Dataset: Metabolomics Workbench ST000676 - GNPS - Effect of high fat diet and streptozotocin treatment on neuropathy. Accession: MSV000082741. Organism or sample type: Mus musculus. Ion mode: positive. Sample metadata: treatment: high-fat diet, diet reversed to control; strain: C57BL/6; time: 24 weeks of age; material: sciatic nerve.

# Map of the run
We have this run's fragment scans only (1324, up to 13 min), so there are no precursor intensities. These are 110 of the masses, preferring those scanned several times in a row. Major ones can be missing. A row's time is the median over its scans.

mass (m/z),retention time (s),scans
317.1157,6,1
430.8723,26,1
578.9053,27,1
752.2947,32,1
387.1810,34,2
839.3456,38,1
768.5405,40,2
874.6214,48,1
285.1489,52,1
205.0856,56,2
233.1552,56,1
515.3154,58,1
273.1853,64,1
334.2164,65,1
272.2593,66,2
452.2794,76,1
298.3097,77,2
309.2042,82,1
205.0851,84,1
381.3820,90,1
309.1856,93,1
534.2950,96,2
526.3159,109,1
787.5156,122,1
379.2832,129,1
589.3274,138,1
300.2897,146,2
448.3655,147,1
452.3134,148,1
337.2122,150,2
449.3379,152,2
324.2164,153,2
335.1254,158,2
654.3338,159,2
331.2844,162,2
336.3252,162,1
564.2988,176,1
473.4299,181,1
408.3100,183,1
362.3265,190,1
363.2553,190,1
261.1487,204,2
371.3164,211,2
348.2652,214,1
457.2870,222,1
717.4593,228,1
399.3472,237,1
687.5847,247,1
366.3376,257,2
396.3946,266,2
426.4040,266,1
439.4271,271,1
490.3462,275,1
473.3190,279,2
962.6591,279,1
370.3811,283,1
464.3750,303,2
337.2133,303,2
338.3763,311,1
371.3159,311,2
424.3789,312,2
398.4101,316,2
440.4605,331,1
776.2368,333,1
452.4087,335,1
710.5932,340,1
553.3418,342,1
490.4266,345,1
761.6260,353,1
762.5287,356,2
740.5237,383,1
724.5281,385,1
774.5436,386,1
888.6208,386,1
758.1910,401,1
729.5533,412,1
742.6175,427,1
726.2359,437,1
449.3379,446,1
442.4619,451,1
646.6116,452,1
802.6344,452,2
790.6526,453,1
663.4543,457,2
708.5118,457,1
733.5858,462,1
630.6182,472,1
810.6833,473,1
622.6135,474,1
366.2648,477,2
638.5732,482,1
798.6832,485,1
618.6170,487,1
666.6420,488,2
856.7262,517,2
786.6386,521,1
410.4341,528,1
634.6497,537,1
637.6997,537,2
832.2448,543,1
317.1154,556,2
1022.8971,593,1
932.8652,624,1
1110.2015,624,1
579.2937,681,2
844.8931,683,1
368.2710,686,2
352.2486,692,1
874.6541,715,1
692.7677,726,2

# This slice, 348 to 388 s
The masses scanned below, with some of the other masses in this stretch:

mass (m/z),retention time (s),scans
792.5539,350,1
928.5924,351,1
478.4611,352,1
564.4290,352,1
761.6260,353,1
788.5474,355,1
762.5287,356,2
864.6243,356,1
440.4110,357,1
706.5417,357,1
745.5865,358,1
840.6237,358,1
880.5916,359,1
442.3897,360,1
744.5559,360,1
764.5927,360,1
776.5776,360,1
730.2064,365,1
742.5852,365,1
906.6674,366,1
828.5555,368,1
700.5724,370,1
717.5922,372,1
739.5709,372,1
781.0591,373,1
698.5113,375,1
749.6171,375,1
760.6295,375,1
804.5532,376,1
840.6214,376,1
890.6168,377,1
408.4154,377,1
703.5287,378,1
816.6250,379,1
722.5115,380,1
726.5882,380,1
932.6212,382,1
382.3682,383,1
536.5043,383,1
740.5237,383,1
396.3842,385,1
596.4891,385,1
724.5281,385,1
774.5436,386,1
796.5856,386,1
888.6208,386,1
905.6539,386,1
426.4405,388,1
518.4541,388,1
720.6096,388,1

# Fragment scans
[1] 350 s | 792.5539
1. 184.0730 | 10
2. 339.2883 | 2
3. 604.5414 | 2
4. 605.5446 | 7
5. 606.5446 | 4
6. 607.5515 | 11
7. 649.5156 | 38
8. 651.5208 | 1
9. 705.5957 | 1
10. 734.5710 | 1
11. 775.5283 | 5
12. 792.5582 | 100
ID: Best ion formula, uncertain: C45H79NO8P+.
Peaks:
- 184.0730 C5H15NO4P+
- 339.2883 C21H39O3+
- 606.5446 C38H72NO4+ (C7H7O4P lost)
- 775.5283 C45H76O8P+ (NH3 lost)
- 792.5582 C45H79NO8P+ (precursor)

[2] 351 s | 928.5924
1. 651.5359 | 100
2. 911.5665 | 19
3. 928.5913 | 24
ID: Tentatively the lipid PI 40:6 (C49H83O13P, [M+NH4]+). Estimated probability 0.58.
Peaks:
- 911.5665 C49H84O13P+ (NH3 lost)
- 928.5913 C49H87NO13P+ (precursor)

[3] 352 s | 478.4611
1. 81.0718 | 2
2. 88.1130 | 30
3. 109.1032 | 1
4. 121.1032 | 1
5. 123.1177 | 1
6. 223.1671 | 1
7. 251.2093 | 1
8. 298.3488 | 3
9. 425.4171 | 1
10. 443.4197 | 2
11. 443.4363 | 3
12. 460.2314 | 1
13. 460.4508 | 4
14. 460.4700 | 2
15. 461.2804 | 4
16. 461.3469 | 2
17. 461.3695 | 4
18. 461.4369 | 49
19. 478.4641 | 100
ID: Formula candidates: C31H60NO2+ 0.95. Assuming C31H60NO2+: assigned ions: 461.4369 C31H57O2+, 460.4508 C31H58NO+, 88.1130 C5H14N+.

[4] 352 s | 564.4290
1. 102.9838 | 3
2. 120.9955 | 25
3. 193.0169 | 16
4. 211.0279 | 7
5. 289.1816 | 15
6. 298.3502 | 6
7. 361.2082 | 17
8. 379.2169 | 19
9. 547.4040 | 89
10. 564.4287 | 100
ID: [M+NH4]+ of C30H58O6S; a weak lead is Propanoic acid, 3,3'-sulfonylbis-, didodecyl ester, CCCCCCCCCCCCOC(=O)CCS(=O)(=O)CCC(=O)OCCCCCCCCCCCC or something close to it. Estimated probability 0.61.
Peaks:
- 120.9955 C3H5O3S+
- 193.0169 C6H9O5S+
- 211.0279 C6H11O6S+
- 289.1816 C15H29O3S+
- 379.2169 C18H35O6S+ (C12H27N lost)
- 547.4040 C30H59O6S+ (NH3 lost)
- 564.4287 C30H62NO6S+ (precursor)

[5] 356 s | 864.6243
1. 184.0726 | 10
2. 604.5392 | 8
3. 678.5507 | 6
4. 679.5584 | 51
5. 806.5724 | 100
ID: Tentatively the lipid Hex2Cer 34:1;O2 (C46H87NO13, [M+H]+). The selected precursor is its M+2 isotope peak. Estimated probability 0.52.

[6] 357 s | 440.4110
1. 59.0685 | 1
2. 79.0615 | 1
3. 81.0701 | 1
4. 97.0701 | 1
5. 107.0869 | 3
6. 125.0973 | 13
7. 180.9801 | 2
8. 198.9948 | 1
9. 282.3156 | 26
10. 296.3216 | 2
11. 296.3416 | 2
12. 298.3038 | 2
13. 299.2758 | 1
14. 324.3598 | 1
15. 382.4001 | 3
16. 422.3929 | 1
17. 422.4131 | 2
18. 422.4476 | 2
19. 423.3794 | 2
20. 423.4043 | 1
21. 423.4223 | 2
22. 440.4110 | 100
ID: Best ion formula, uncertain: C27H54NO3+. Estimated probability 0.61.
Peaks:
- 81.0701 C6H9+
- 282.3156 C19H40N+ (C8H14O3 lost)
- 440.4110 C27H54NO3+ (precursor)
Ranked candidates for C27H53NO3 [M+H]+:
- 0.42 9-(octadecylamino)-9-oxononanoic acid, CCCCCCCCCCCCCCCCCCNC(=O)CCCCCCCC(=O)O
- 0.58 other

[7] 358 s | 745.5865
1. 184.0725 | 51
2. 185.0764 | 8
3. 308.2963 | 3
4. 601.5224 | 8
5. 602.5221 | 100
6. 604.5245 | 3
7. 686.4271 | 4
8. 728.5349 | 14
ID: Best ion formula, uncertain: C41H82N2O7P+.

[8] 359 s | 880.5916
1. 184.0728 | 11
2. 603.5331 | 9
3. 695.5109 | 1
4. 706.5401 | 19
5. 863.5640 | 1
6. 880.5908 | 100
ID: Best ion formula, uncertain: C45H87NO13P+. This scan alone may not settle the call. Estimated probability 0.84.
Peaks:
- 184.0728 C5H15NO4P+
- 603.5331 C39H71O4+
- 706.5401 C38H77NO8P+ (C7H10O5 lost)
- 863.5640 C45H84O13P+ (NH3 lost)
- 880.5908 C45H87NO13P+ (precursor)

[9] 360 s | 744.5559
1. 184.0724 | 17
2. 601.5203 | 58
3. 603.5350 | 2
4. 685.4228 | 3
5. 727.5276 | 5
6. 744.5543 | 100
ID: Best ion formula, uncertain: C41H79NO8P+. Estimated probability 0.77. Likely class: Glycerophospholipids.
Peaks:
- 184.0724 C5H15NO4P+
- 601.5203 C39H69O4+
- 727.5276 C41H76O8P+ (NH3 lost)
- 744.5543 C41H79NO8P+ (precursor)

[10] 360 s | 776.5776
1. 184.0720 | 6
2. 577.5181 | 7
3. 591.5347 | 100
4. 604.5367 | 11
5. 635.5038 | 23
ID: Best ion formula, uncertain: C42H83NO9P+. This scan alone may not settle the call. Estimated probability 0.58.
Peaks:
- 184.0720 C5H15NO4P+
- 577.5181 C37H69O4+ (C5H14NO5P lost)
- 591.5347 C38H71O4+ (C4H12NO5P lost)
- 635.5038 C35H72O7P+ (C7H11NO2 lost)

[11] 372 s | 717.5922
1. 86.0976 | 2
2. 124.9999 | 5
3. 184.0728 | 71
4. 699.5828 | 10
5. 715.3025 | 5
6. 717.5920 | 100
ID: sphingomyelin; SM 35:1;O2; C40H81N2O6P; [M+H]+.
Peaks:
- 124.9999 C2H6O4P+
- 184.0728 C5H15NO4P+
- 699.5828 C40H80N2O5P+ (H2O lost)
- 717.5920 C40H82N2O6P+ (precursor)

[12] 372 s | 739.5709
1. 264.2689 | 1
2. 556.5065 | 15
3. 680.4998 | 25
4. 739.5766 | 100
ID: Comes out with scan 11, and the two masses fit one molecule, C40H81N2O6P, as [M+H]+ there and [M+Na]+ here. So this ion is probably C40H81N2NaO6P+.
Peaks:
- 680.4998 C37H72NNaO6P+ (C3H9N lost)
- 739.5766 C40H81N2NaO6P+ (precursor)

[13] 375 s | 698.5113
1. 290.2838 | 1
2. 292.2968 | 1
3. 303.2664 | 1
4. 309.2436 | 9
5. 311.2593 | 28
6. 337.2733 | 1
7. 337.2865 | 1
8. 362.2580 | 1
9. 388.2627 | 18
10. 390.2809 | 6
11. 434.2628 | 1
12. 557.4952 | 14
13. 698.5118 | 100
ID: Tentatively the lipid PE O-34:4 (C39H72NO7P, [M+H]+). Estimated probability 0.51.
Peaks:
- 290.2838 C20H36N+
- 309.2436 C19H33O3+
- 311.2593 C19H35O3+
- 388.2627 C20H39NO4P+
- 557.4952 C37H65O3+ (C2H8NO4P lost)
- 698.5118 C39H73NO7P+ (precursor)

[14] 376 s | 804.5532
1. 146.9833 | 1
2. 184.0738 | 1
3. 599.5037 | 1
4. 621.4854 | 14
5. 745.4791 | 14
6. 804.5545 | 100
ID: C44H80NNaO8P+; most likely C44H80NO8P as [M+Na]+. No structure assigned. Estimated probability 0.74. Likely class: Glycerophospholipids.
Peaks:
- 146.9833 C4H4O4P+
- 745.4791 C41H71NaO8P+ (C3H9N lost)
- 804.5545 C44H80NNaO8P+ (precursor)

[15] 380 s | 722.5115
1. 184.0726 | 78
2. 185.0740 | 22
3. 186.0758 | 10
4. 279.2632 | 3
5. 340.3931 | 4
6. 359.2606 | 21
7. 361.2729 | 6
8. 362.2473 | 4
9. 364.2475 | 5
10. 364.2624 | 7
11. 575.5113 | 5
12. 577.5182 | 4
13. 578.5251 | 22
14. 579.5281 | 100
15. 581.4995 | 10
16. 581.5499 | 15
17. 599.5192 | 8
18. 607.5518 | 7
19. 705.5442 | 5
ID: Best ion formula, uncertain: C41H73NO7P+.

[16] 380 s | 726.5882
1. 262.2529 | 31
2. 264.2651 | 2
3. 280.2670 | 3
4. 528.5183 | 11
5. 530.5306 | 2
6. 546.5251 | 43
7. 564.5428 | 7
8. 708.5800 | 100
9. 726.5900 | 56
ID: Tentatively the lipid HexCer 36:2;O2 (C42H79NO8, [M+H]+). Estimated probability 0.63.
Peaks:
- 262.2529 C18H32N+
- 546.5251 C36H68NO2+ (C6H12O6 lost)
- 708.5800 C42H78NO7+ (H2O lost)
- 726.5900 C42H80NO8+ (precursor)

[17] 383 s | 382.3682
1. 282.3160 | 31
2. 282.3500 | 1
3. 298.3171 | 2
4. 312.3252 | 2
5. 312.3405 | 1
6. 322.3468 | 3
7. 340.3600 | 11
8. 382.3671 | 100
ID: C24H48NO2+; most likely C24H47NO2 as [M+H]+. No structure assigned. Estimated probability 0.74.
Peaks:
- 282.3160 C19H40N+ (C5H8O2 lost)
- 312.3252 C20H42NO+ (C4H6O lost)
- 322.3468 C22H44N+ (C2H4O2 lost)
- 382.3671 C24H48NO2+ (precursor)

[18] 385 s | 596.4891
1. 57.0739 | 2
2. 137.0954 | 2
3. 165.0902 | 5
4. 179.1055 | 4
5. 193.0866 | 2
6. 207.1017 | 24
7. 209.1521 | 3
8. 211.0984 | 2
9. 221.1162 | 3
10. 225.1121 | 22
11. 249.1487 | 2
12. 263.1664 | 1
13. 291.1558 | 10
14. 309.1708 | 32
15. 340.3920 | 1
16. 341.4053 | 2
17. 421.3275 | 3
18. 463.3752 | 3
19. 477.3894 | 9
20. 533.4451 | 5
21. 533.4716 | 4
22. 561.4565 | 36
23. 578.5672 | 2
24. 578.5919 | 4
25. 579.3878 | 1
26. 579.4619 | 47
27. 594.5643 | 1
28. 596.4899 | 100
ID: Best ion formula, uncertain: C35H66NO6+. Estimated probability 0.66.
Peaks:
- 165.0902 C10H13O2+
- 179.1055 C11H15O2+
- 207.1017 C12H15O3+
- 209.1521 C13H21O2+
- 221.1162 C13H17O3+
- 225.1121 C12H17O4+
- 309.1708 C17H25O5+
- 463.3752 C29H51O4+ (C6H15NO2 lost)
- 533.4451 C33H59NO4+•
- 579.4619 C35H63O6+ (NH3 lost)
- 596.4899 C35H66NO6+ (precursor)

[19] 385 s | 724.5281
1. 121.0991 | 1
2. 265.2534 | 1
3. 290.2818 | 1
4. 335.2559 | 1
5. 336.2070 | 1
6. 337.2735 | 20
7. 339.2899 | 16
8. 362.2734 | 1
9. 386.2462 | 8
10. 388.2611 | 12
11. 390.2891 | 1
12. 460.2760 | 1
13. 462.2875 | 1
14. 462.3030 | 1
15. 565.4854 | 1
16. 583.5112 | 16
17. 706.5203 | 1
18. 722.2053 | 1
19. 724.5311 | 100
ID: Tentatively the lipid PE O-36:5 (C41H74NO7P, [M+H]+). Estimated probability 0.64.
Peaks:
- 337.2735 C21H37O3+
- 339.2899 C21H39O3+
- 583.5112 C39H67O3+ (C2H8NO4P lost)
- 706.5203 C41H73NO6P+ (H2O lost)
- 724.5311 C41H75NO7P+ (precursor)

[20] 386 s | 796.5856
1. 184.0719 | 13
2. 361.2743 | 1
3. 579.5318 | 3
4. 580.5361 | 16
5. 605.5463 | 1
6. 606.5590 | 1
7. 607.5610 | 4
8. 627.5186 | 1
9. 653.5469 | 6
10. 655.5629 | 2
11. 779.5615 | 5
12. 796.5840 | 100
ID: Best ion formula, uncertain: C45H83NO8P+. Estimated probability 0.65.
Peaks:
- 184.0719 C5H15NO4P+
- 361.2743 C23H37O3+
- 579.5318 C37H71O4+
- 605.5463 C39H73O4+ (C6H10NO4P lost)
- 655.5629 C43H75O4+ (C2H8NO4P lost)
- 779.5615 C45H80O8P+ (NH3 lost)
- 796.5840 C45H83NO8P+ (precursor)

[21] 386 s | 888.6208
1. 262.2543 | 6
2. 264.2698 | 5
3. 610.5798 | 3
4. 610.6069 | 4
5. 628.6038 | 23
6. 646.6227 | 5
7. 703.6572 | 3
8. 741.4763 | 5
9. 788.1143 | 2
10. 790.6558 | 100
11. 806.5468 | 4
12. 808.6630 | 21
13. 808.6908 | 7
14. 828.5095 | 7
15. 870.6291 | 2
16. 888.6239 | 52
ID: Tentatively the lipid SHexCer 42:3;O2 (C48H89NO11S, [M+H]+). Estimated probability 0.96.
Peaks:
- 262.2543 C18H32N+
- 264.2698 C18H34N+
- 790.6558 C48H88NO7+ (H2O4S lost)
- 808.6630 C48H90NO8+ (SO3 lost)
- 888.6239 C48H90NO11S+ (precursor)

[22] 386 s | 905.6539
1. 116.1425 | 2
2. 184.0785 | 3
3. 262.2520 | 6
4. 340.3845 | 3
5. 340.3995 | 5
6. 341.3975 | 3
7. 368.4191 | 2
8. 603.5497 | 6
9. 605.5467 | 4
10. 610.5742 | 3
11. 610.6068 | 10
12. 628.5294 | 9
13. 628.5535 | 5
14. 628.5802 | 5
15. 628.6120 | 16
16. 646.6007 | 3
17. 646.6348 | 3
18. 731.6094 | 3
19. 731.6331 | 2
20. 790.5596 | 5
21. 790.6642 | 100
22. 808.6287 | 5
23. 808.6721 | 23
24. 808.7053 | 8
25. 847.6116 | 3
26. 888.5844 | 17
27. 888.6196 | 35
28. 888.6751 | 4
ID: Appears at about the same time as scan 21, and together they fit one molecule, C48H89NO11S, as [M+H]+ there and [M+NH4]+ here. The ion is then C48H93N2O11S+.
Peaks:
- 262.2520 C18H32N+
- 628.5294 C37H74NO4S+
- 628.5535 C37H74NO6+
- 888.6196 C48H90NO11S+ (NH3 lost)

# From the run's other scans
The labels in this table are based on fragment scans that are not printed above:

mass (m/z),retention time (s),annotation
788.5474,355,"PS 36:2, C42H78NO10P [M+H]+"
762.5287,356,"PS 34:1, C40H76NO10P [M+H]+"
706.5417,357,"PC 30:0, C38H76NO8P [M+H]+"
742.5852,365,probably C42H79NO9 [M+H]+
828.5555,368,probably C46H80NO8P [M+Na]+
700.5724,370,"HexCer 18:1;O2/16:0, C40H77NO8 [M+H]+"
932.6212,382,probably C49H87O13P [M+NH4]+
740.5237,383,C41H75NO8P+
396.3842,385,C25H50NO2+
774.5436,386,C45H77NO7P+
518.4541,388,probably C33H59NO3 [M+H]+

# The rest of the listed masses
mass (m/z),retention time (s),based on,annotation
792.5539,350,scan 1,tentatively C45H79NO8P+
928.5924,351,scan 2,"tentatively PI 40:6, C49H83O13P [M+NH4]+"
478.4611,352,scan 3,no label
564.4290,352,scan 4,"tentatively Propanoic acid, 3,3'-sulfonylbis-, didodecyl ester or an isomer, C30H58O6S [M+NH4]+, usually a lab contaminant"
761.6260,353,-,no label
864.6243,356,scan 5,perhaps an isotope peak of C46H88NO13+
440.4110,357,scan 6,tentatively C27H54NO3+
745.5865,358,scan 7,tentatively C41H82N2O7P+
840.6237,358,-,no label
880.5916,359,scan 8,tentatively C45H87NO13P+
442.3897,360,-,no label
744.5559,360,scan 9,tentatively C41H79NO8P+
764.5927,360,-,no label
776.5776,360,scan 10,tentatively C42H83NO9P+
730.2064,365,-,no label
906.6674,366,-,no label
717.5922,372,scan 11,"SM 35:1;O2, C40H81N2O6P [M+H]+"
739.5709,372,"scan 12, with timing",probably [M+Na]+ of the molecule that gives 717.5922 (SM 35:1;O2)
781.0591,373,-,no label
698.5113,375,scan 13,"tentatively PE O-34:4, C39H72NO7P [M+H]+"
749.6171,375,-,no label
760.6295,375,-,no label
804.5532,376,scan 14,probably C44H80NO8P [M+Na]+
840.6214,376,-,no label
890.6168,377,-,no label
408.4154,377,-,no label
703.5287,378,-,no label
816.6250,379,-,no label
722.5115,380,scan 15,tentatively C41H73NO7P+
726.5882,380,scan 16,"tentatively HexCer 36:2;O2, C42H79NO8 [M+H]+"
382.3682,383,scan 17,probably C24H47NO2 [M+H]+
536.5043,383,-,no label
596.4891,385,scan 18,tentatively C35H66NO6+
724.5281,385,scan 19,"tentatively PE O-36:5, C41H74NO7P [M+H]+"
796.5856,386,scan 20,tentatively C45H83NO8P+
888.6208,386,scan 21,"tentatively SHexCer 42:3;O2, C48H89NO11S [M+H]+"
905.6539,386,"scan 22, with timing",probably [M+NH4]+ of the molecule that gives 888.6208 (tentatively SHexCer 42:3;O2)
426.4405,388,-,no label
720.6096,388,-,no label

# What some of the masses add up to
- At 372 s, 2 masses probably come from one molecule, SM 35:1;O2 (C40H81N2O6P): 717.5922 [M+H]+ and 739.5709 [M+Na]+.
- At 386 s, 2 masses probably come from one molecule, tentatively SHexCer 42:3;O2 (C48H89NO11S): 888.6208 [M+H]+ and 905.6539 [M+NH4]+.